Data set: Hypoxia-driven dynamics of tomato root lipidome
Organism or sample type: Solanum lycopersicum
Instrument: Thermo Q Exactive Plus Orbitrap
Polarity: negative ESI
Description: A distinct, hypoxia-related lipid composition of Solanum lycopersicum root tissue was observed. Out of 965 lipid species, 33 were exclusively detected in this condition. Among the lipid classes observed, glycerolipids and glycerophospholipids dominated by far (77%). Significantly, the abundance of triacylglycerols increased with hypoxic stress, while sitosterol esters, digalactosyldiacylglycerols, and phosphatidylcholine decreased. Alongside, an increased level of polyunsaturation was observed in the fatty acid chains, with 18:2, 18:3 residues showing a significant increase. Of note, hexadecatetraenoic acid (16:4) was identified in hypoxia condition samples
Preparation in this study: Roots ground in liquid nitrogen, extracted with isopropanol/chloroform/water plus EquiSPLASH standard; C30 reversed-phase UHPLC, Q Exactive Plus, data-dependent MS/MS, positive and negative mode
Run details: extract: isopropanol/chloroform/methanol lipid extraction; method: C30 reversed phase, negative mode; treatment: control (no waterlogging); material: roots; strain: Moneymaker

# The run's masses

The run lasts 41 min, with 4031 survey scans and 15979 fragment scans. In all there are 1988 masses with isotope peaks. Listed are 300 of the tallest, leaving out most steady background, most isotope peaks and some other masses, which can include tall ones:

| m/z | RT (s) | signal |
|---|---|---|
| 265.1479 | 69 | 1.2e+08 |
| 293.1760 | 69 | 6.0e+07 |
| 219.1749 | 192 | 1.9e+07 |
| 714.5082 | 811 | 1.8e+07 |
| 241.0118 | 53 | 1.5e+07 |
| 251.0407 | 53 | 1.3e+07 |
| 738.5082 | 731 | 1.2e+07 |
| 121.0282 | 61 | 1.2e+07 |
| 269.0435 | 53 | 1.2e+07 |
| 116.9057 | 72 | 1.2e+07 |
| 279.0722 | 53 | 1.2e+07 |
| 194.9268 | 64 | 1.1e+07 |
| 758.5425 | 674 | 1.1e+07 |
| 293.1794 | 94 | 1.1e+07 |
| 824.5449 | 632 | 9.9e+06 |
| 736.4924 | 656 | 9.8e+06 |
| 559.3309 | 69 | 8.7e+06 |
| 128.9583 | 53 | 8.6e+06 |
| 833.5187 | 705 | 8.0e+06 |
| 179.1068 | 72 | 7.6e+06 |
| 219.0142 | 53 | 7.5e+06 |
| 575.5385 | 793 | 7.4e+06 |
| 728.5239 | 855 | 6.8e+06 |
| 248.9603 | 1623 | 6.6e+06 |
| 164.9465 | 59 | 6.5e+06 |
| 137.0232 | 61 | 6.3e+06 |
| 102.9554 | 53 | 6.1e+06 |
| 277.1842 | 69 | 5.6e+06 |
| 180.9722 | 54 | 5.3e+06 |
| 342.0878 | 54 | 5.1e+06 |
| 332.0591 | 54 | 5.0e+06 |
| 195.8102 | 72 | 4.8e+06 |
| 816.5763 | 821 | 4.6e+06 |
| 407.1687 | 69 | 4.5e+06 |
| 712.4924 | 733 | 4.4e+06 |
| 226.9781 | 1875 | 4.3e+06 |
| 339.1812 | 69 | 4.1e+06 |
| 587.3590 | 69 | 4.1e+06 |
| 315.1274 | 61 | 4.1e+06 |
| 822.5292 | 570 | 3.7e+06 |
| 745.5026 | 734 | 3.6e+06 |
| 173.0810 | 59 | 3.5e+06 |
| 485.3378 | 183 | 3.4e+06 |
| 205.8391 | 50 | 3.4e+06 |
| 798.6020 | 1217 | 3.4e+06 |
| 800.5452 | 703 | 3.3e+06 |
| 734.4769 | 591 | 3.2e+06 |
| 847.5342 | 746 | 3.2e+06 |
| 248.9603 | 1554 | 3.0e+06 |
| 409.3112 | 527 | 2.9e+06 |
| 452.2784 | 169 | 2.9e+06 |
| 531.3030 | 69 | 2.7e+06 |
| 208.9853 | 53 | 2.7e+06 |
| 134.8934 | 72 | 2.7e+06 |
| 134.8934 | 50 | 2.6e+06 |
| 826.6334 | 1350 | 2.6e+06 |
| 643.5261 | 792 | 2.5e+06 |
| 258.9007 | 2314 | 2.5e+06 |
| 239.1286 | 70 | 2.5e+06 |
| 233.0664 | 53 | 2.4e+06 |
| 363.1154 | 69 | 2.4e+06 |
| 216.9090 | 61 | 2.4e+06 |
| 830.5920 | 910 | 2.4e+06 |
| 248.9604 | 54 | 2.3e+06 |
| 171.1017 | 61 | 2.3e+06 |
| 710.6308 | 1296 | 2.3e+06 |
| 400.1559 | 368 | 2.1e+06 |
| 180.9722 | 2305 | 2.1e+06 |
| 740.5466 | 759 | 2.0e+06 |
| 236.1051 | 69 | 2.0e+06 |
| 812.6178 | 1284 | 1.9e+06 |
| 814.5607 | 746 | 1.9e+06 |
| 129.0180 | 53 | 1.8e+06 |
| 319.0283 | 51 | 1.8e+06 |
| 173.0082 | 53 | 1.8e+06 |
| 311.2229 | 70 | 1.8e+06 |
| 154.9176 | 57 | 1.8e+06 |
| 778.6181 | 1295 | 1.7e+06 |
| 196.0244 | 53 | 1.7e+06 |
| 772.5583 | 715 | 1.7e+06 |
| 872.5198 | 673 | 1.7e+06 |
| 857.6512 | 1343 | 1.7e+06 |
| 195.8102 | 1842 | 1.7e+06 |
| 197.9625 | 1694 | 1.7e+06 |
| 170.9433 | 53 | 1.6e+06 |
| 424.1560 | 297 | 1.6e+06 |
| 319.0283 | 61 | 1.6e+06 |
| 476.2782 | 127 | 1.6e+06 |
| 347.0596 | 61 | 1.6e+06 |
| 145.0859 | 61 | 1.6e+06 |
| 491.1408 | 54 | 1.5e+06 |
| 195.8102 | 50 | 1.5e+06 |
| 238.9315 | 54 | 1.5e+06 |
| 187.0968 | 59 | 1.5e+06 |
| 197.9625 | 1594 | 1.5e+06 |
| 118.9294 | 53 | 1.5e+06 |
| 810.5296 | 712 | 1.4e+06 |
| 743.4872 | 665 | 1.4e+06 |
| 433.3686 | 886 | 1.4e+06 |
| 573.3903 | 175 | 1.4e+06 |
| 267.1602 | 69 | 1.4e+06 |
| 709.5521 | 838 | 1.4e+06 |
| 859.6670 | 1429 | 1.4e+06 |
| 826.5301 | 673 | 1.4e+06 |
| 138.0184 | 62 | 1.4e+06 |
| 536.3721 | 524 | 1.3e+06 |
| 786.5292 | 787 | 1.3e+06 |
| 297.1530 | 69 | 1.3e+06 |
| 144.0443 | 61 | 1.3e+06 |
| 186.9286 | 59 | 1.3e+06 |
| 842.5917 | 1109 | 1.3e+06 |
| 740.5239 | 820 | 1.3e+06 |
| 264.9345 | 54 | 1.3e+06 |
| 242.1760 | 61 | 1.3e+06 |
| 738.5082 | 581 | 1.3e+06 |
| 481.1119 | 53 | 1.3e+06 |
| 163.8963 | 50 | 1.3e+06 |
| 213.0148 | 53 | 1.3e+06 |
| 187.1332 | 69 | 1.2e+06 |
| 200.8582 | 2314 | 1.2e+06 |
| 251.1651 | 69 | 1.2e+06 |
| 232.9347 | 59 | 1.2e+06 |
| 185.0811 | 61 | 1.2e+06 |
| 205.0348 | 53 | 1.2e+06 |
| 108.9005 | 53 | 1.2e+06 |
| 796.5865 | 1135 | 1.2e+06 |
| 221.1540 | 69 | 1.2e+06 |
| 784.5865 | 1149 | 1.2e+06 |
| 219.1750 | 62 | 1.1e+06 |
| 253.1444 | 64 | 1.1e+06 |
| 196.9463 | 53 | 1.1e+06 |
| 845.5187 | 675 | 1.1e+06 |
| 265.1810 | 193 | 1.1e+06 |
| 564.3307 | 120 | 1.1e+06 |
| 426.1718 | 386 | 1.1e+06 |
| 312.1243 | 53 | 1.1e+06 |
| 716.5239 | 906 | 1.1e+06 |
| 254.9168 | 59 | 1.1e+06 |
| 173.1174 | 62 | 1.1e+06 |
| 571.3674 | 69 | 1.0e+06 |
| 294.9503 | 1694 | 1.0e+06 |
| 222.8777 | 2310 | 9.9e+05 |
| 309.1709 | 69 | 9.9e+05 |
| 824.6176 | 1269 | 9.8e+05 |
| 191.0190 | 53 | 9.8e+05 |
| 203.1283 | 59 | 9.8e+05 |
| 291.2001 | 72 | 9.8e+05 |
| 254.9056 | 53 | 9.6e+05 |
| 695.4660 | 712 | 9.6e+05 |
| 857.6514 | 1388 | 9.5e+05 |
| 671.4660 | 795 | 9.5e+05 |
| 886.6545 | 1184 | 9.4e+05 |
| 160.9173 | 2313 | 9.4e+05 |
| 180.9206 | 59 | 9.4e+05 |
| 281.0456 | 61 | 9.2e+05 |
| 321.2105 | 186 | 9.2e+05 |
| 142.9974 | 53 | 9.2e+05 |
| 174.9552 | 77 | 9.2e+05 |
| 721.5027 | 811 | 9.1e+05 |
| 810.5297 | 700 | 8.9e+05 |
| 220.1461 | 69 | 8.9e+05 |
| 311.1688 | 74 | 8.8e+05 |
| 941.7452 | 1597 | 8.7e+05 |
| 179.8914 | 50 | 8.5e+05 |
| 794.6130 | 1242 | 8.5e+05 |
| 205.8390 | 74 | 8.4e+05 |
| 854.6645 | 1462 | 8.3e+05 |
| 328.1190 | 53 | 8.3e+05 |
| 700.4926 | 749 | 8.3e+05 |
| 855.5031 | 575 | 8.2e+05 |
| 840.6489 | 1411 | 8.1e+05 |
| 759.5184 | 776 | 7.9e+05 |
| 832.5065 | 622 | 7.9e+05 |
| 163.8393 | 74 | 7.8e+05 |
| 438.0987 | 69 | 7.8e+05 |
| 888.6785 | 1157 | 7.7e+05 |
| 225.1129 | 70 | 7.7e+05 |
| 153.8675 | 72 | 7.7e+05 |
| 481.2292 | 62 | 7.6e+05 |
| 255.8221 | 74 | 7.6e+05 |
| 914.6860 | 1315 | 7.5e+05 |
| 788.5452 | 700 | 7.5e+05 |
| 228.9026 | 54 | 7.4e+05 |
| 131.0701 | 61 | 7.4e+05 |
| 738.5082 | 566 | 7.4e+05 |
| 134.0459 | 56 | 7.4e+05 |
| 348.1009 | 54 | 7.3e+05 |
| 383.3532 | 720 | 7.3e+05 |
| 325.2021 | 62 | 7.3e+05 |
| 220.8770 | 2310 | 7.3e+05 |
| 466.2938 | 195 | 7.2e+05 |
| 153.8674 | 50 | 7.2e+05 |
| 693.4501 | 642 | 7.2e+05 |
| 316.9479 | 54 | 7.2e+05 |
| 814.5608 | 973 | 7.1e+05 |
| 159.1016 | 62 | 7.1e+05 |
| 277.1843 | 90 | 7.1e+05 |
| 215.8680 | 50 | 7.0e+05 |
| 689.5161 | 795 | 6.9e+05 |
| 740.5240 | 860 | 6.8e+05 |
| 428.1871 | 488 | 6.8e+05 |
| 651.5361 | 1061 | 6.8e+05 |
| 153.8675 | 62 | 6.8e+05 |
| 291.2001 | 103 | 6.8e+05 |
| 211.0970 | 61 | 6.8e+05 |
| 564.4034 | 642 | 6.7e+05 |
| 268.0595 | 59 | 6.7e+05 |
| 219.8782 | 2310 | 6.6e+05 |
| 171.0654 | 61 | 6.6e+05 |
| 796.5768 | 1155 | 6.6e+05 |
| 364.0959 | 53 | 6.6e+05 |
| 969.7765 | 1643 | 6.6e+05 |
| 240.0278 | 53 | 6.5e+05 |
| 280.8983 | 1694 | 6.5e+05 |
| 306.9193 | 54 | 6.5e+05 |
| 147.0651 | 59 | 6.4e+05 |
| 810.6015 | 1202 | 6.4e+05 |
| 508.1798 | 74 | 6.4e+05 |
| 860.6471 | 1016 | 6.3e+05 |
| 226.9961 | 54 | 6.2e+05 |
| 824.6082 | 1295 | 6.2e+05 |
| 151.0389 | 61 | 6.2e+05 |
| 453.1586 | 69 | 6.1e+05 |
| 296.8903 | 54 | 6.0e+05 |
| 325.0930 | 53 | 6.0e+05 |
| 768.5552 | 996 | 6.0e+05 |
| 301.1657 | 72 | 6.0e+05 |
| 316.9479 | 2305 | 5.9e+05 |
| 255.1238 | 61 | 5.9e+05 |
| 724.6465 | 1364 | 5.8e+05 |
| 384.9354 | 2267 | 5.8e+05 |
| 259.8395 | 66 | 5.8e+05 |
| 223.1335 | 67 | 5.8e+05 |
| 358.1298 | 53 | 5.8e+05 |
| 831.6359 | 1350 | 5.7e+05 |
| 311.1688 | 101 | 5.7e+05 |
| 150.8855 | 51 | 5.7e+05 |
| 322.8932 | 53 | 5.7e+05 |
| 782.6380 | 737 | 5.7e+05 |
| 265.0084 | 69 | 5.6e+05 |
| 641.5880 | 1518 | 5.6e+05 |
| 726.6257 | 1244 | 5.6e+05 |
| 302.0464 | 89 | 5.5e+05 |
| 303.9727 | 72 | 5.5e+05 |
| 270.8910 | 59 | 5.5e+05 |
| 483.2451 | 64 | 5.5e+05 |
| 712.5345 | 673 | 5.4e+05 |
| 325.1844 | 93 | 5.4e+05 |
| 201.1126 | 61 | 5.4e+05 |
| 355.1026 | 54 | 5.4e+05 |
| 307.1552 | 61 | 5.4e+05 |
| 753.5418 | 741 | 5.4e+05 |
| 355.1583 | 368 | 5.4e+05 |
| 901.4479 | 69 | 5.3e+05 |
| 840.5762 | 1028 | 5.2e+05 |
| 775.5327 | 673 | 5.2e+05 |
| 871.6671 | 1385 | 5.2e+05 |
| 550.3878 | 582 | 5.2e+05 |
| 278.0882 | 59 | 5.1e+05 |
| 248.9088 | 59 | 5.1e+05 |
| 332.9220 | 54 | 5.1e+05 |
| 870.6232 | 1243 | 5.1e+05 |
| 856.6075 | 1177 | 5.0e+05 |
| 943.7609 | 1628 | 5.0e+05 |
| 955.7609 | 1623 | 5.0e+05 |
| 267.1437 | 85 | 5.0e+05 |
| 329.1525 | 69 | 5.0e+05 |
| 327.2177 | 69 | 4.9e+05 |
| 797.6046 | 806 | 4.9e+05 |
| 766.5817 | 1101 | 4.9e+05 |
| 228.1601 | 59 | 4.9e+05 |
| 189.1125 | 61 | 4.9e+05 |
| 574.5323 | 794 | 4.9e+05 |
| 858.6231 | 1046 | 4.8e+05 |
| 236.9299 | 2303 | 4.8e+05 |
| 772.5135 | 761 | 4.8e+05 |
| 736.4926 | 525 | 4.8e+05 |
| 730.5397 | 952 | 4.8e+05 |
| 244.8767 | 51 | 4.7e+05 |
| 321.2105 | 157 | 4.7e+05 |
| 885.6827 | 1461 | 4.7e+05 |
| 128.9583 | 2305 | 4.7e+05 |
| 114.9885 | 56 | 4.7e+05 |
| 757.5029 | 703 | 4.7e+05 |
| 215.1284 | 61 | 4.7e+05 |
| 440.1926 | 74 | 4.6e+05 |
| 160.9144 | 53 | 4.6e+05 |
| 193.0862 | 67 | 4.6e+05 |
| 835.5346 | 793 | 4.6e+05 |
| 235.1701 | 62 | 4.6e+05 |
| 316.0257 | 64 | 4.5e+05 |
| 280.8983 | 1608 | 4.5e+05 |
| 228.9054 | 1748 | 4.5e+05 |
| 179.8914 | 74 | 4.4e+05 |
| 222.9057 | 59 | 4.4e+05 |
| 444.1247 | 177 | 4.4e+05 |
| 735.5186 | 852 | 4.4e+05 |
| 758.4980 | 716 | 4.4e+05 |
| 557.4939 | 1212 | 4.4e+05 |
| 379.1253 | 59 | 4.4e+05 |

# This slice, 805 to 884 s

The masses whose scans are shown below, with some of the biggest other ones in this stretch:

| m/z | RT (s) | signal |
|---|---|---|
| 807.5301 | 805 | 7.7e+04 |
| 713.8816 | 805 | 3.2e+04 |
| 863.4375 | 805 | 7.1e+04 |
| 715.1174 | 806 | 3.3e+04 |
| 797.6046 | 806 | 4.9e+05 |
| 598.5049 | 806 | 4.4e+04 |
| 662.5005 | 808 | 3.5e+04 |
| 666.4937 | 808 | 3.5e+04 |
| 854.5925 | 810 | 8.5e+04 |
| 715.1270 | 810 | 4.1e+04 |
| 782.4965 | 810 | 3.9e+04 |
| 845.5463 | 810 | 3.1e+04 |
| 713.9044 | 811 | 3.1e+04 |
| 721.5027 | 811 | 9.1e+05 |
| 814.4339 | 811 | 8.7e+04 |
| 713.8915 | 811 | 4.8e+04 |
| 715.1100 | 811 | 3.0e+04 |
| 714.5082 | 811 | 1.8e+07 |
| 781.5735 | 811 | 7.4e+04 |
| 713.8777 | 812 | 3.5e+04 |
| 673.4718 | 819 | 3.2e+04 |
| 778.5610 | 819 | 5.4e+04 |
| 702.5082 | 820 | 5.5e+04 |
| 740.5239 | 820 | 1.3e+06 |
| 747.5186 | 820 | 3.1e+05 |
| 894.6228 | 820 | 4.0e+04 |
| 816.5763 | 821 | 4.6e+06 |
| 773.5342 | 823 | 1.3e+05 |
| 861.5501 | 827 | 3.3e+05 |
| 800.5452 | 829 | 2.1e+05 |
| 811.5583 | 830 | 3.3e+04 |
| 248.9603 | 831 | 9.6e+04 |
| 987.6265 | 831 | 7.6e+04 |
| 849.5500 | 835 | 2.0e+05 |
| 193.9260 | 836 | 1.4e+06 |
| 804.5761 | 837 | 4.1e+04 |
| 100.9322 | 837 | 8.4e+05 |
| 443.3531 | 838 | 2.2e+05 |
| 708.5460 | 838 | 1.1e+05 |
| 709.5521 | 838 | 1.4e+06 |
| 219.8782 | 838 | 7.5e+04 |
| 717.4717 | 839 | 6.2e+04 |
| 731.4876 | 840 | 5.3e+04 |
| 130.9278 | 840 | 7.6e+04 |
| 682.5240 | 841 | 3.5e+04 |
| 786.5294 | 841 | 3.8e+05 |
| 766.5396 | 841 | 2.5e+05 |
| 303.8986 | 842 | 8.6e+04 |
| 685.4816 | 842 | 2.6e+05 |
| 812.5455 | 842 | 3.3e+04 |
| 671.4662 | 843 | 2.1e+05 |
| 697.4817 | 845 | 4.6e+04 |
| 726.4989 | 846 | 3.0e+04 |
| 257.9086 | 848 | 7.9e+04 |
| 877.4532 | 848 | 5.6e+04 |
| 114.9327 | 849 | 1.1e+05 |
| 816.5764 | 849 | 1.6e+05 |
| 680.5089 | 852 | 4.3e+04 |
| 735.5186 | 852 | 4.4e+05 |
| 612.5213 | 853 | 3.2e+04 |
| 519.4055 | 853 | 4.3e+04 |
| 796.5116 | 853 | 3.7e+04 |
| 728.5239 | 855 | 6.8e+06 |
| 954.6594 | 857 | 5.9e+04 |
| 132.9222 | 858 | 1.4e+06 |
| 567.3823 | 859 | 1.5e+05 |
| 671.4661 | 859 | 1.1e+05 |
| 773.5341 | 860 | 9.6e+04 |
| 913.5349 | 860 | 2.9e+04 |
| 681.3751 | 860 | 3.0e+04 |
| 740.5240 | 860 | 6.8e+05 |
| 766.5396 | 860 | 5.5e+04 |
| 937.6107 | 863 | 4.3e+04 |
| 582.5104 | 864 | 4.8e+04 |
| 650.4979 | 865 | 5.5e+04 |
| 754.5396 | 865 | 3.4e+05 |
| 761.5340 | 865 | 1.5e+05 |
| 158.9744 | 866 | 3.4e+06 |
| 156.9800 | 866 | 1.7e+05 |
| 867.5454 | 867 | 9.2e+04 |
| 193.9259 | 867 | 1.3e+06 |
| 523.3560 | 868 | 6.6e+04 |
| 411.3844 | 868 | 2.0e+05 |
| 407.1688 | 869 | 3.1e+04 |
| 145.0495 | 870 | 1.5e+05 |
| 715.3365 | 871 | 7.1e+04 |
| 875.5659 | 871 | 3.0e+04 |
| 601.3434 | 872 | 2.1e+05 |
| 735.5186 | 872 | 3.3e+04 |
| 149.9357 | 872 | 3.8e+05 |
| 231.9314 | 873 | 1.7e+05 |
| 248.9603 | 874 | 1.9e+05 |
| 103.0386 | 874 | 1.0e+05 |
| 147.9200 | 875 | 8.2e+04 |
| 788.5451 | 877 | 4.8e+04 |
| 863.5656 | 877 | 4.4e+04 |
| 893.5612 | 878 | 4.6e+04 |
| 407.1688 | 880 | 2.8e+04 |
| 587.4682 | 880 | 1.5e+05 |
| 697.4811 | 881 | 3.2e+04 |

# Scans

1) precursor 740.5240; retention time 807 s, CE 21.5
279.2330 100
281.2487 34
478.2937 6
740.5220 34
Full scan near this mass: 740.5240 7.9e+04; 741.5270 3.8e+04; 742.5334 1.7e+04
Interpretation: Ion C41H75NO8P-, likely [M-H]- of C41H76NO8P; structure open. Estimated probability 1.00. Likely class: Glycerophospholipids.
Fragment ions:
  279.2330: C18H31O2-
  281.2487: C18H33O2-
  478.2937: C23H45NO7P-
  740.5220: precursor

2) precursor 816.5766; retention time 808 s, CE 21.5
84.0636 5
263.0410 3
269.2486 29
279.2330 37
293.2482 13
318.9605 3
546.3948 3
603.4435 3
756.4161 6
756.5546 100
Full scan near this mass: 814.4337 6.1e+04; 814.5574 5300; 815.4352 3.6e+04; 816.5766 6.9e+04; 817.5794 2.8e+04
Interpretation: Lipid: PC 17:0_18:2 (C43H82NO8P, [M+HCOO]-).
Fragment ions:
  269.2486: C17H33O2-
  279.2330: C18H31O2-
  293.2482: C19H33O2-
  756.5546: C42H79NO8P- loss of C2H4O2

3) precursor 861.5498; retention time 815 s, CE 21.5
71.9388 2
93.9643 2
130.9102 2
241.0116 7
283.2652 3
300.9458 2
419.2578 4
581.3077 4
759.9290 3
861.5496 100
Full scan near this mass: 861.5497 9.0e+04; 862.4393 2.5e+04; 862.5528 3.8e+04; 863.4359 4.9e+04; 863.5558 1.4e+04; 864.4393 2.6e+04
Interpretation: Ion C45H82O13P-, likely [M-H]- of C45H83O13P; structure open. Estimated probability 0.95. Likely class: Glycerophospholipids.
Fragment ions:
  241.0116: C6H10O8P-
  581.3077: C27H50O11P-
  861.5496: precursor

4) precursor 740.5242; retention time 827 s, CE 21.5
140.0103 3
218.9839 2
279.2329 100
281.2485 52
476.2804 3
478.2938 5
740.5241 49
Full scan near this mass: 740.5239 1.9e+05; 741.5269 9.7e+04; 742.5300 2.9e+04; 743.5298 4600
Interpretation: Fragments are those of a phosphatidylethanolamine. Mass fits PE 18:1_18:2, C41H76NO8P, as [M-H]-.
Fragment ions:
  279.2329: C18H31O2-
  281.2485: C18H33O2-
  478.2938: C23H45NO7P-
  740.5241: precursor

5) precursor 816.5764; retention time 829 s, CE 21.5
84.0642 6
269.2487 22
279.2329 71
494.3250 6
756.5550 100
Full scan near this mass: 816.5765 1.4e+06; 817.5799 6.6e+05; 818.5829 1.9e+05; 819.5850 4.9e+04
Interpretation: Level 3: PC 17:0_18:2 | C43H82NO8P | [M+HCOO]-.
Fragment ions:
  269.2487: C17H33O2-
  279.2329: C18H31O2-
  494.3250: C24H49NO7P-
  756.5550: C42H79NO8P- loss of C2H4O2

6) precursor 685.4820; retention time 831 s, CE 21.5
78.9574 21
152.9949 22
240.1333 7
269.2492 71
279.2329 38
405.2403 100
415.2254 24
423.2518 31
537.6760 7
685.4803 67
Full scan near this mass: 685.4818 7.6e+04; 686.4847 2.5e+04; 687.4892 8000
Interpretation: PA 17:0_18:2, C38H71O8P, [M-H]-; phosphatidic acid by its class-specific fragments.
Fragment ions:
  152.9949: C3H6O5P-
  269.2492: C17H33O2-
  279.2329: C18H31O2-
  405.2403: C20H38O6P-
  415.2254: C21H36O6P-
  423.2518: C20H40O7P-
  685.4803: precursor

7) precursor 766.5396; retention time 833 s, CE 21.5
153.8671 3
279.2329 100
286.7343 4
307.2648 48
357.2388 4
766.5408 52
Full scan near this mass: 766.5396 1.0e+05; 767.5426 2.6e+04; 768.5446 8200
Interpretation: Ion C43H77NO8P-, likely [M-H]- of C43H78NO8P; structure open. Estimated probability 0.97. Likely class: Glycerophospholipids.
Fragment ions:
  279.2329: C18H31O2-
  307.2648: C20H35O2-
  766.5408: precursor

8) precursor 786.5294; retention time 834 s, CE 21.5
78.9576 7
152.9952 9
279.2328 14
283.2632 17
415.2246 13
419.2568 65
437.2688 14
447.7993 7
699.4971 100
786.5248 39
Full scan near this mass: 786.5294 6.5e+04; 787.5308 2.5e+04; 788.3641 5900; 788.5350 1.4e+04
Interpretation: The ion is C42H77NO10P-. Estimated probability 1.00. Likely class: Glycerophospholipids.
Fragment ions:
  152.9952: C3H6O5P-
  279.2328: C18H31O2-
  283.2632: C18H35O2-
  415.2246: C21H36O6P-
  419.2568: C21H40O6P-
  437.2688: C24H40NO4P-•
  699.4971: C39H72O8P- loss of C3H5NO2
  786.5248: precursor

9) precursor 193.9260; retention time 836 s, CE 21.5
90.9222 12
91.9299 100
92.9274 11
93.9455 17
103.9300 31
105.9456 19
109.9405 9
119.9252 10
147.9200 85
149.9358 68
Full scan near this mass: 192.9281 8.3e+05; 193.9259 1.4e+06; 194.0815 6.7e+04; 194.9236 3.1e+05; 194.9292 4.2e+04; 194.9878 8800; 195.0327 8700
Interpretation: Likely inorganic or metal-containing ion. Estimated probability 0.80.

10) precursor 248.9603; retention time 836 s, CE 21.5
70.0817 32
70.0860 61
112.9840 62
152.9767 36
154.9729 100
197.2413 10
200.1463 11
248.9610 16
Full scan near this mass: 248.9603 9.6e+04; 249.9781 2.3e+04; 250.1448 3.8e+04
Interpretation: Likely inorganic or metal-containing ion. Estimated probability 0.80.

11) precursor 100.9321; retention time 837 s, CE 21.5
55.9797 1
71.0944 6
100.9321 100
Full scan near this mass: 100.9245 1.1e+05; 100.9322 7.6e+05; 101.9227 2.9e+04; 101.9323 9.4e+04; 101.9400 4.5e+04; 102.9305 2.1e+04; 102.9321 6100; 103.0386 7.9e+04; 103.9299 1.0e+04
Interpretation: Likely inorganic or metal-containing ion. This scan alone may not settle the call. Estimated probability 0.77.

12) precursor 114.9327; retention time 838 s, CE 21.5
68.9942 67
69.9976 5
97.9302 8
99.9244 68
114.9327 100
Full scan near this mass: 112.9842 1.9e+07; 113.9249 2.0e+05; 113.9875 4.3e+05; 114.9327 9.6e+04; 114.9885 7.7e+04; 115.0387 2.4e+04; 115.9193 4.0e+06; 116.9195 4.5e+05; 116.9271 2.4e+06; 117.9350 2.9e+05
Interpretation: Likely inorganic or metal-containing ion. This scan alone may not settle the call. Estimated probability 0.78. The spectrum may be mixed.

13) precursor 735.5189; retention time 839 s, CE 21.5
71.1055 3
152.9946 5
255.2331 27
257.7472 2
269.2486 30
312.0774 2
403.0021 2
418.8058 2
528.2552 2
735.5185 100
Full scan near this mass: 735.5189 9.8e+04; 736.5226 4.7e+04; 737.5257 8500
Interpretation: The fragments point to phosphatidylglycerol (or its isomer BMP): PG 16:0_17:0, C39H77O10P, [M-H]-.
Fragment ions:
  255.2331: C16H31O2-
  269.2486: C17H33O2-
  735.5185: precursor

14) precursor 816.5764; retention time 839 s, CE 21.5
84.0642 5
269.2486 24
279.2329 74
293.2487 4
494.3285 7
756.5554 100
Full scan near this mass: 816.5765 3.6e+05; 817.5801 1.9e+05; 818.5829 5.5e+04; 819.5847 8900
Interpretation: Lipid: PC 17:0_18:2 (C43H82NO8P, [M+HCOO]-).
Fragment ions:
  269.2486: C17H33O2-
  279.2329: C18H31O2-
  756.5554: C42H79NO8P- loss of C2H4O2

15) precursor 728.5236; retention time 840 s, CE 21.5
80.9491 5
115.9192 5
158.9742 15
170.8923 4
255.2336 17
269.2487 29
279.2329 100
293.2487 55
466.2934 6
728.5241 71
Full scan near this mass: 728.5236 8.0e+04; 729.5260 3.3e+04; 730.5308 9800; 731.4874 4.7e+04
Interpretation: [M-H]- of PE 35:2, C40H76NO8P (rule-based lipid annotation).
Fragment ions:
  255.2336: C16H31O2-
  269.2487: C17H33O2-
  279.2329: C18H31O2-
  293.2487: C19H33O2-
  466.2934: C22H45NO7P-
  728.5241: precursor

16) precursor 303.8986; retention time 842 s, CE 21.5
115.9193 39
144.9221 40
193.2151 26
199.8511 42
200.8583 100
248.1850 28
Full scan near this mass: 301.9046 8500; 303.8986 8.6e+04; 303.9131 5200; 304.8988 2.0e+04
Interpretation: Likely inorganic or metal-containing ion. Estimated probability 0.80.

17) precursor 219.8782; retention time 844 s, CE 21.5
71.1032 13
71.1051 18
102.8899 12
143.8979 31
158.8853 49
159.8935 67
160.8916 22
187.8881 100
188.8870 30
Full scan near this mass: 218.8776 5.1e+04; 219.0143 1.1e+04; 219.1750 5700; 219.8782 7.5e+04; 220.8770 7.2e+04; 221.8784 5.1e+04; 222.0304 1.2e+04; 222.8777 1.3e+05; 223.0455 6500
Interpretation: Likely inorganic or metal-containing ion. Estimated probability 0.80.

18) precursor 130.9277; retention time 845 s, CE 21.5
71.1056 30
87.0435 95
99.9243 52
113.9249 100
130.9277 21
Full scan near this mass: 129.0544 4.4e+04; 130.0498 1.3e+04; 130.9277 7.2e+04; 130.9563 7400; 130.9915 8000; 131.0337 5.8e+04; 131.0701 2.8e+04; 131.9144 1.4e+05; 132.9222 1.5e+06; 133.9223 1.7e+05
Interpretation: Likely inorganic or metal-containing ion. Estimated probability 0.80. The spectrum may be mixed.

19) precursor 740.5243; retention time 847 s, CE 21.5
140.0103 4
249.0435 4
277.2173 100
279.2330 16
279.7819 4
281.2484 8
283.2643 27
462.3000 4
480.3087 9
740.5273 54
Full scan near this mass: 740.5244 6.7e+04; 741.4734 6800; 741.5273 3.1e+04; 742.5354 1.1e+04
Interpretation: PE 18:0_18:3, C41H76NO8P, [M-H]-; phosphatidylethanolamine by its class-specific fragments.
Fragment ions:
  277.2173: C18H29O2-
  279.2330: C18H31O2-
  281.2484: C18H33O2-
  283.2643: C18H35O2-
  462.3000: C23H45NO6P-
  480.3087: C23H47NO7P-
  740.5273: precursor

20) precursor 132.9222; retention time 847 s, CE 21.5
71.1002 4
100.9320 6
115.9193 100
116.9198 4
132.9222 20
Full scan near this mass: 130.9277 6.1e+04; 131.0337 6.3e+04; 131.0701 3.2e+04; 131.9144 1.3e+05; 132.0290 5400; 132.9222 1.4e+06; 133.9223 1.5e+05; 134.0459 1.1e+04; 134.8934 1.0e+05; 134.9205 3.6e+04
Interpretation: Likely inorganic or metal-containing ion. This scan alone may not settle the call. Estimated probability 0.78.

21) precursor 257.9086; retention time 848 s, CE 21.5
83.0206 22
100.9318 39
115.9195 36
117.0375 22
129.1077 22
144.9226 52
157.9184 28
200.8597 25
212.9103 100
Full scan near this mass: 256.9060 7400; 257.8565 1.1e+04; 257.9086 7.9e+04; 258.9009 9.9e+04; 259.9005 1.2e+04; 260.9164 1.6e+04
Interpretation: Likely inorganic or metal-containing ion. Estimated probability 0.80.

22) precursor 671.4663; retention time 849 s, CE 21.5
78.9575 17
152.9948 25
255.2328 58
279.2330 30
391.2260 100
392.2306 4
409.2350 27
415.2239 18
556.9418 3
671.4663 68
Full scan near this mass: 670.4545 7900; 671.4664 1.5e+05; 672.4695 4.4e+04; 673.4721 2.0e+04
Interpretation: Lipid: PA 16:0_18:2 (C37H69O8P, [M-H]-).
Fragment ions:
  152.9948: C3H6O5P-
  255.2328: C16H31O2-
  279.2330: C18H31O2-
  391.2260: C19H36O6P-
  409.2350: C19H38O7P-
  671.4663: precursor

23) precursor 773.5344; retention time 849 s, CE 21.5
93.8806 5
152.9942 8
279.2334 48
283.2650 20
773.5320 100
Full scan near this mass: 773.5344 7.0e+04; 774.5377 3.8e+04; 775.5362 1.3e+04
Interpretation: Ion C42H78O10P-, likely [M-H]- of C42H79O10P; structure open. Estimated probability 1.00. Likely class: Glycerophospholipids.
Fragment ions:
  279.2334: C18H31O2-
  283.2650: C18H35O2-
  773.5320: precursor

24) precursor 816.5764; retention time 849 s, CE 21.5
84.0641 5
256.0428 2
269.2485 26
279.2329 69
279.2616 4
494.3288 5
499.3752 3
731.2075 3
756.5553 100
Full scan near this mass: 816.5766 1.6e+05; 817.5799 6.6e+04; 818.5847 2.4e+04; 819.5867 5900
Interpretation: The fragments point to phosphatidylcholine: PC 17:0_18:2, C43H82NO8P, [M+HCOO]-.
Fragment ions:
  269.2485: C17H33O2-
  279.2329: C18H31O2-
  756.5553: C42H79NO8P- loss of C2H4O2

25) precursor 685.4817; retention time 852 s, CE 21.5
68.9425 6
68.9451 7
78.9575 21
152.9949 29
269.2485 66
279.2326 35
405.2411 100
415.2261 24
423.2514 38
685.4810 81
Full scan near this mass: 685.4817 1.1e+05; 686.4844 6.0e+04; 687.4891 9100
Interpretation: phosphatidic acid; PA 17:0_18:2; C38H71O8P; [M-H]-.
Fragment ions:
  152.9949: C3H6O5P-
  269.2485: C17H33O2-
  279.2326: C18H31O2-
  405.2411: C20H38O6P-
  415.2261: C21H36O6P-
  423.2514: C20H40O7P-
  685.4810: precursor

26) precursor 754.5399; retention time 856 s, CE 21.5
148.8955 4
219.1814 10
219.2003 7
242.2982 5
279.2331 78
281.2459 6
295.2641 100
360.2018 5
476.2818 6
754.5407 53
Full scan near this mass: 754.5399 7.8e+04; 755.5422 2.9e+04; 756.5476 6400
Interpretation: Ion C42H77NO8P-, likely [M-H]- of C42H78NO8P; structure open. Estimated probability 0.98. Likely class: Glycerophospholipids.
Fragment ions:
  279.2331: C18H31O2-
  295.2641: C19H35O2-
  754.5407: precursor

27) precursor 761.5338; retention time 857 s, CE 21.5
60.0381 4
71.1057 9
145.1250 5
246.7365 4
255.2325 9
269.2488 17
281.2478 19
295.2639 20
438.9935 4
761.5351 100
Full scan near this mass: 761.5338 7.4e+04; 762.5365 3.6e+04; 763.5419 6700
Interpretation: Ion C41H78O10P-, likely [M-H]- of C41H79O10P; structure open. Estimated probability 0.96. Likely class: Glycerophospholipids.
Fragment ions:
  255.2325: C16H31O2-
  269.2488: C17H33O2-
  281.2478: C18H33O2-
  295.2639: C19H35O2-
  761.5351: precursor

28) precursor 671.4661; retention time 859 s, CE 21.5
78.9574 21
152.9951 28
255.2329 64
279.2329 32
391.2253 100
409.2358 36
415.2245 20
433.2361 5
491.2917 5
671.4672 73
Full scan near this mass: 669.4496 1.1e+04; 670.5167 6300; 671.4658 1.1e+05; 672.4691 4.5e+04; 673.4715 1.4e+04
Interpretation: Fragments are those of a phosphatidic acid. Mass fits PA 16:0_18:2, C37H69O8P, as [M-H]-. Double-bond positions are not determined.
Fragment ions:
  152.9951: C3H6O5P-
  255.2329: C16H31O2-
  279.2329: C18H31O2-
  391.2253: C19H36O6P-
  409.2358: C19H38O7P-
  415.2245: C21H36O6P-
  433.2361: C21H38O7P-
  671.4672: precursor

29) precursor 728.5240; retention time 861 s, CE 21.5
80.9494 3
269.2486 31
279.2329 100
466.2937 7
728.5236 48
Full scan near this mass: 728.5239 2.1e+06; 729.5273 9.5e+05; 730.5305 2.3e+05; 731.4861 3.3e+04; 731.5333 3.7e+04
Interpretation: Lipid: PE 17:0_18:2 (C40H76NO8P, [M-H]-).
Fragment ions:
  269.2486: C17H33O2-
  279.2329: C18H31O2-
  466.2937: C22H45NO7P-
  728.5236: precursor

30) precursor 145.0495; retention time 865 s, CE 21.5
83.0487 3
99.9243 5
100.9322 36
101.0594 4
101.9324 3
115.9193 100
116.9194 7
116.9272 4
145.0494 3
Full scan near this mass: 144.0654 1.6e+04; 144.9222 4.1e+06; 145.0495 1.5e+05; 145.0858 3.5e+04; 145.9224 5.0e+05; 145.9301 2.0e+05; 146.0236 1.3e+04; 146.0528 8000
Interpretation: Likely inorganic or metal-containing ion. Estimated probability 0.80. The spectrum may be mixed.

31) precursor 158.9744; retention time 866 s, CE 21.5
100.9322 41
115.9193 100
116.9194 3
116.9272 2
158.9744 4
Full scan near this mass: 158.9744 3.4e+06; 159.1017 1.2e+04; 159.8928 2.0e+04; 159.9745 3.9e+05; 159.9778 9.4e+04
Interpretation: Likely inorganic or metal-containing ion. Estimated probability 0.80.

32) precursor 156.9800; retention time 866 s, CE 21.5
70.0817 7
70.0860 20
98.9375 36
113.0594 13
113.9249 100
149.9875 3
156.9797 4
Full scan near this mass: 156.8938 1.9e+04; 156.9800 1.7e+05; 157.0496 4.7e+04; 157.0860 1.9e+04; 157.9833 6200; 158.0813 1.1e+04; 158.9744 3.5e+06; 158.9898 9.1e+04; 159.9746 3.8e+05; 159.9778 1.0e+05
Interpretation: Likely inorganic or metal-containing ion. Estimated probability 0.80.

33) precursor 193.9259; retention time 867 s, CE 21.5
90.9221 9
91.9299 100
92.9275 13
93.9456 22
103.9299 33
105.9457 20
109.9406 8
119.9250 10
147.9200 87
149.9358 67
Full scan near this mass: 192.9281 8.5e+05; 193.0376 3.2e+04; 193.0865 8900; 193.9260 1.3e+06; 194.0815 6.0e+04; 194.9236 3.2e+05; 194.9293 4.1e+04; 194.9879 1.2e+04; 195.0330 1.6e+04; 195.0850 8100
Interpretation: Likely inorganic or metal-containing ion. Estimated probability 0.80.

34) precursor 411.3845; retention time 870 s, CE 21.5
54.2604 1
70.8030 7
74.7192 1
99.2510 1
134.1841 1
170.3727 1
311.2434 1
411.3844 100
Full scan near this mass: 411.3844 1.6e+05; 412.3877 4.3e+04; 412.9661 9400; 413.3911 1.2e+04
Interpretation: Ion formula probably C26H51O3-. This scan alone may not settle the call.

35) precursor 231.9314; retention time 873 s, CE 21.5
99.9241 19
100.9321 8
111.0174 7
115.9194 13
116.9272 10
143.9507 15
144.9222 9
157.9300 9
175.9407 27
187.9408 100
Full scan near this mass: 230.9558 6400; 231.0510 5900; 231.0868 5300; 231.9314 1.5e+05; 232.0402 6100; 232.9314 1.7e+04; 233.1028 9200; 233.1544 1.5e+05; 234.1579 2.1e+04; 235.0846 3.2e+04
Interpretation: Likely inorganic or metal-containing ion. Estimated probability 0.80.

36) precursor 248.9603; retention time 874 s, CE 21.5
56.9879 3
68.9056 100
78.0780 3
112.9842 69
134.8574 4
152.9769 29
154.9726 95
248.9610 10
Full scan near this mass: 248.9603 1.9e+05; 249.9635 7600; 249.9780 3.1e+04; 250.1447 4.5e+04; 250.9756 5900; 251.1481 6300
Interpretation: Likely inorganic or metal-containing ion. Estimated probability 0.80.

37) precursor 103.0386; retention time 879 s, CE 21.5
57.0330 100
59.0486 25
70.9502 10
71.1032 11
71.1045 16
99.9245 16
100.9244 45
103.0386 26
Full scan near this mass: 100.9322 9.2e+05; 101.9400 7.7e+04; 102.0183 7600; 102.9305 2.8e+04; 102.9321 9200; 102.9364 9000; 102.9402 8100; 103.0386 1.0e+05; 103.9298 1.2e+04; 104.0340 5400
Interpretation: Mass differences fit CO2 to 59.0486, CH2O2 to 57.0330. No formula scored well. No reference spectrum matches.

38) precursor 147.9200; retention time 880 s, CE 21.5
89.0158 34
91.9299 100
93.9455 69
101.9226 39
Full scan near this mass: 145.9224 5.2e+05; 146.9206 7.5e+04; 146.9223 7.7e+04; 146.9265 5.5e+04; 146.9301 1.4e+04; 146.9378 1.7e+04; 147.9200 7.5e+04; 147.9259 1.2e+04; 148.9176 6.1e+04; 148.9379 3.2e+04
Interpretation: Likely inorganic or metal-containing ion. Estimated probability 0.65.

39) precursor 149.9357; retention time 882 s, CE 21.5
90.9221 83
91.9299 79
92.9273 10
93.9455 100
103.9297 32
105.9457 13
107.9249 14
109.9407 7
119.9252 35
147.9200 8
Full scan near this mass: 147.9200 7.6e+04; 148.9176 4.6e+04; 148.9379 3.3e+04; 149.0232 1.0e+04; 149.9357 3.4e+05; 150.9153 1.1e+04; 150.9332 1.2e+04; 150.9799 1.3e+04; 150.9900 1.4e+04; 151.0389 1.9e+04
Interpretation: Likely inorganic or metal-containing ion. Estimated probability 0.80.

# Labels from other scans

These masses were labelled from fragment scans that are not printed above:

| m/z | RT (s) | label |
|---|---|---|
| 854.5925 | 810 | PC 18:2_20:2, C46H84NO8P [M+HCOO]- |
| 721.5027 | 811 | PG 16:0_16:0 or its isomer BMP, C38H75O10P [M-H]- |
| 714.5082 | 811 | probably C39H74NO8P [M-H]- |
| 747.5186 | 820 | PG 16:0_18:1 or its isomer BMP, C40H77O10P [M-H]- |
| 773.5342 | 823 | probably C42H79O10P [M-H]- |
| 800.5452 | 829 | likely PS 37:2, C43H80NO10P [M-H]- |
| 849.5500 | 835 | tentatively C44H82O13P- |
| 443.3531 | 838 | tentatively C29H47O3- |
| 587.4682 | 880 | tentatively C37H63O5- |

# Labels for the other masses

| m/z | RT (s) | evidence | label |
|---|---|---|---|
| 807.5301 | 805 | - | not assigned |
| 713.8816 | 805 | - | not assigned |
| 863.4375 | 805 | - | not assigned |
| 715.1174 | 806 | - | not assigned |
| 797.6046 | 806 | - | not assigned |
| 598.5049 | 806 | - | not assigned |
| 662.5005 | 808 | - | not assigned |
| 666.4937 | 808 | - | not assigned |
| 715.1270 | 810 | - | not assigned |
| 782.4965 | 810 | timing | probably [M-H+HCOONa]- of the molecule that gives 714.5082 (C39H74NO8P) |
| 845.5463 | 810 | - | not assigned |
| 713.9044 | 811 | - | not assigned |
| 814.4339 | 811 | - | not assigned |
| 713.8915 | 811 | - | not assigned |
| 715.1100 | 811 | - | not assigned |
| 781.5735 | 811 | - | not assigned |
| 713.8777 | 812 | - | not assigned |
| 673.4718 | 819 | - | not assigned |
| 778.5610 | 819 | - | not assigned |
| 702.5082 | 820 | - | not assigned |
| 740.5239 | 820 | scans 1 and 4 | PE 18:1_18:2, C41H76NO8P [M-H]- |
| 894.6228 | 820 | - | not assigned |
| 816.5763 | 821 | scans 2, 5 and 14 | PC 17:0_18:2, C43H82NO8P [M+HCOO]- |
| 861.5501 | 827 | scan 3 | probably C45H83O13P [M-H]- |
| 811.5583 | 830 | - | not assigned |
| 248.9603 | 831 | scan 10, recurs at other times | probably an inorganic or metal-containing ion (perhaps background, or a peak's tail) |
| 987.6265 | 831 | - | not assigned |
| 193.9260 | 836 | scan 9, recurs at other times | probably an inorganic or metal-containing ion (perhaps background, or a peak's tail) |
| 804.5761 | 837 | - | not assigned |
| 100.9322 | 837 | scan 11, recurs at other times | probably an inorganic or metal-containing ion (perhaps background, or a peak's tail) |
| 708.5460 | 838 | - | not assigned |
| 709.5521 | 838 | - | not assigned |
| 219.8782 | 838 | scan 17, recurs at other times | probably an inorganic or metal-containing ion (perhaps background, or a peak's tail) |
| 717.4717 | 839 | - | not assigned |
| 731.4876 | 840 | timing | probably [M+HCOO]- of the molecule that gives 685.4816 (PA 17:0_18:2) |
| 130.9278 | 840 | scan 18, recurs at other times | probably an inorganic or metal-containing ion (perhaps background, or a peak's tail) |
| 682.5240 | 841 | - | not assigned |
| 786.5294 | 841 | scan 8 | C42H77NO10P- |
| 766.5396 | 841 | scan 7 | probably C43H78NO8P [M-H]- |
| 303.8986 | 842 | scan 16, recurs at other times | probably an inorganic or metal-containing ion (perhaps background, or a peak's tail) |
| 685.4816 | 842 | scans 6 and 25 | PA 17:0_18:2, C38H71O8P [M-H]- |
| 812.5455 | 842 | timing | probably [M+HCOO]- of the molecule that gives 766.5396 (C43H78NO8P) |
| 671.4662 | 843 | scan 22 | PA 16:0_18:2, C37H69O8P [M-H]- |
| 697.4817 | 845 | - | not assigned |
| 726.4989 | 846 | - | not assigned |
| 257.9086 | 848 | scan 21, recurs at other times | probably an inorganic or metal-containing ion (perhaps background, or a peak's tail) |
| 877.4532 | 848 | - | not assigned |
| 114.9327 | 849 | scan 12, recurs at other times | probably an inorganic or metal-containing ion (perhaps background, or a peak's tail) |
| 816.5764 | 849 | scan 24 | PC 17:0_18:2, C43H82NO8P [M+HCOO]- |
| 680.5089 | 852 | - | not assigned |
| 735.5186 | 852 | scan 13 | PG 16:0_17:0 or its isomer BMP, C39H77O10P [M-H]- |
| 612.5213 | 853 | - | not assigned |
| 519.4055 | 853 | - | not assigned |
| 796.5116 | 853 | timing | probably [M-H+HCOONa]- of the molecule that gives 728.5239 (PE 35:2) |
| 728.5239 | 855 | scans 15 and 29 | PE 35:2, C40H76NO8P [M-H]- |
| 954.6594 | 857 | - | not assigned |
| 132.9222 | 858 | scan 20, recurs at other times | probably an inorganic or metal-containing ion (perhaps background, or a peak's tail) |
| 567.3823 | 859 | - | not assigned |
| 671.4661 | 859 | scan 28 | PA 16:0_18:2, C37H69O8P [M-H]- |
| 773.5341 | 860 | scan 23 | probably C42H79O10P [M-H]- |
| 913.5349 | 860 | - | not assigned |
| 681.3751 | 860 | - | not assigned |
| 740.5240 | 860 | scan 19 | PE 18:0_18:3, C41H76NO8P [M-H]- |
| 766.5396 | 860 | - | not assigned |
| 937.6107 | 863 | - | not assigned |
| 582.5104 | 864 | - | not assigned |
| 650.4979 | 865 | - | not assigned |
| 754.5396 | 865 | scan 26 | probably C42H78NO8P [M-H]- |
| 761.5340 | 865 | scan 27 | probably C41H79O10P [M-H]- |
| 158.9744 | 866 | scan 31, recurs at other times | probably an inorganic or metal-containing ion (perhaps background, or a peak's tail) |
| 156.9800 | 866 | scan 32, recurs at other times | probably an inorganic or metal-containing ion (perhaps background, or a peak's tail) |
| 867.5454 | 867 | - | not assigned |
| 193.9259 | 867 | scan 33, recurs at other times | probably an inorganic or metal-containing ion (perhaps background, or a peak's tail) |
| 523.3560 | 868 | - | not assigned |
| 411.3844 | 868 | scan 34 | tentatively C26H51O3- |
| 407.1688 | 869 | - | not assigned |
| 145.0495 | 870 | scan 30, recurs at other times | probably an inorganic or metal-containing ion (perhaps background, or a peak's tail) |
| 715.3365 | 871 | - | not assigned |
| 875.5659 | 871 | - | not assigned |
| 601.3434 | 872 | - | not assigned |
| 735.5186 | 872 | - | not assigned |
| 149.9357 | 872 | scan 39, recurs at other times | probably an inorganic or metal-containing ion (perhaps background, or a peak's tail) |
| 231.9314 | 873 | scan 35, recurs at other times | probably an inorganic or metal-containing ion (perhaps background, or a peak's tail) |
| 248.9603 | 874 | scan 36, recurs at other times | probably an inorganic or metal-containing ion (perhaps background, or a peak's tail) |
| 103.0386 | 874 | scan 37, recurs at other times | not assigned (perhaps background, or a peak's tail) |
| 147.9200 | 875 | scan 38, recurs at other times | probably an inorganic or metal-containing ion (perhaps background, or a peak's tail) |
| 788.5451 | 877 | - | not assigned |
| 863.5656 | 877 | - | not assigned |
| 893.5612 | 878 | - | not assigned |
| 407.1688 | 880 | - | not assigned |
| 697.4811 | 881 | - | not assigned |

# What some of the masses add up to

- At 811 s, 2 masses probably come from one molecule, C39H74NO8P: 714.5082 [M-H]- and 782.4965 [M-H+HCOONa]-.
- At 841 s, 2 masses probably come from one molecule, C43H78NO8P: 766.5396 [M-H]- and 812.5455 [M+HCOO]-.
- At 842 s, 2 masses probably come from one molecule, PA 17:0_18:2 (C38H71O8P): 685.4816 [M-H]- and 731.4876 [M+HCOO]-.
- At 855 s, 2 masses probably come from one molecule, PE 35:2 (C40H76NO8P): 728.5239 [M-H]- and 796.5116 [M-H+HCOONa]-.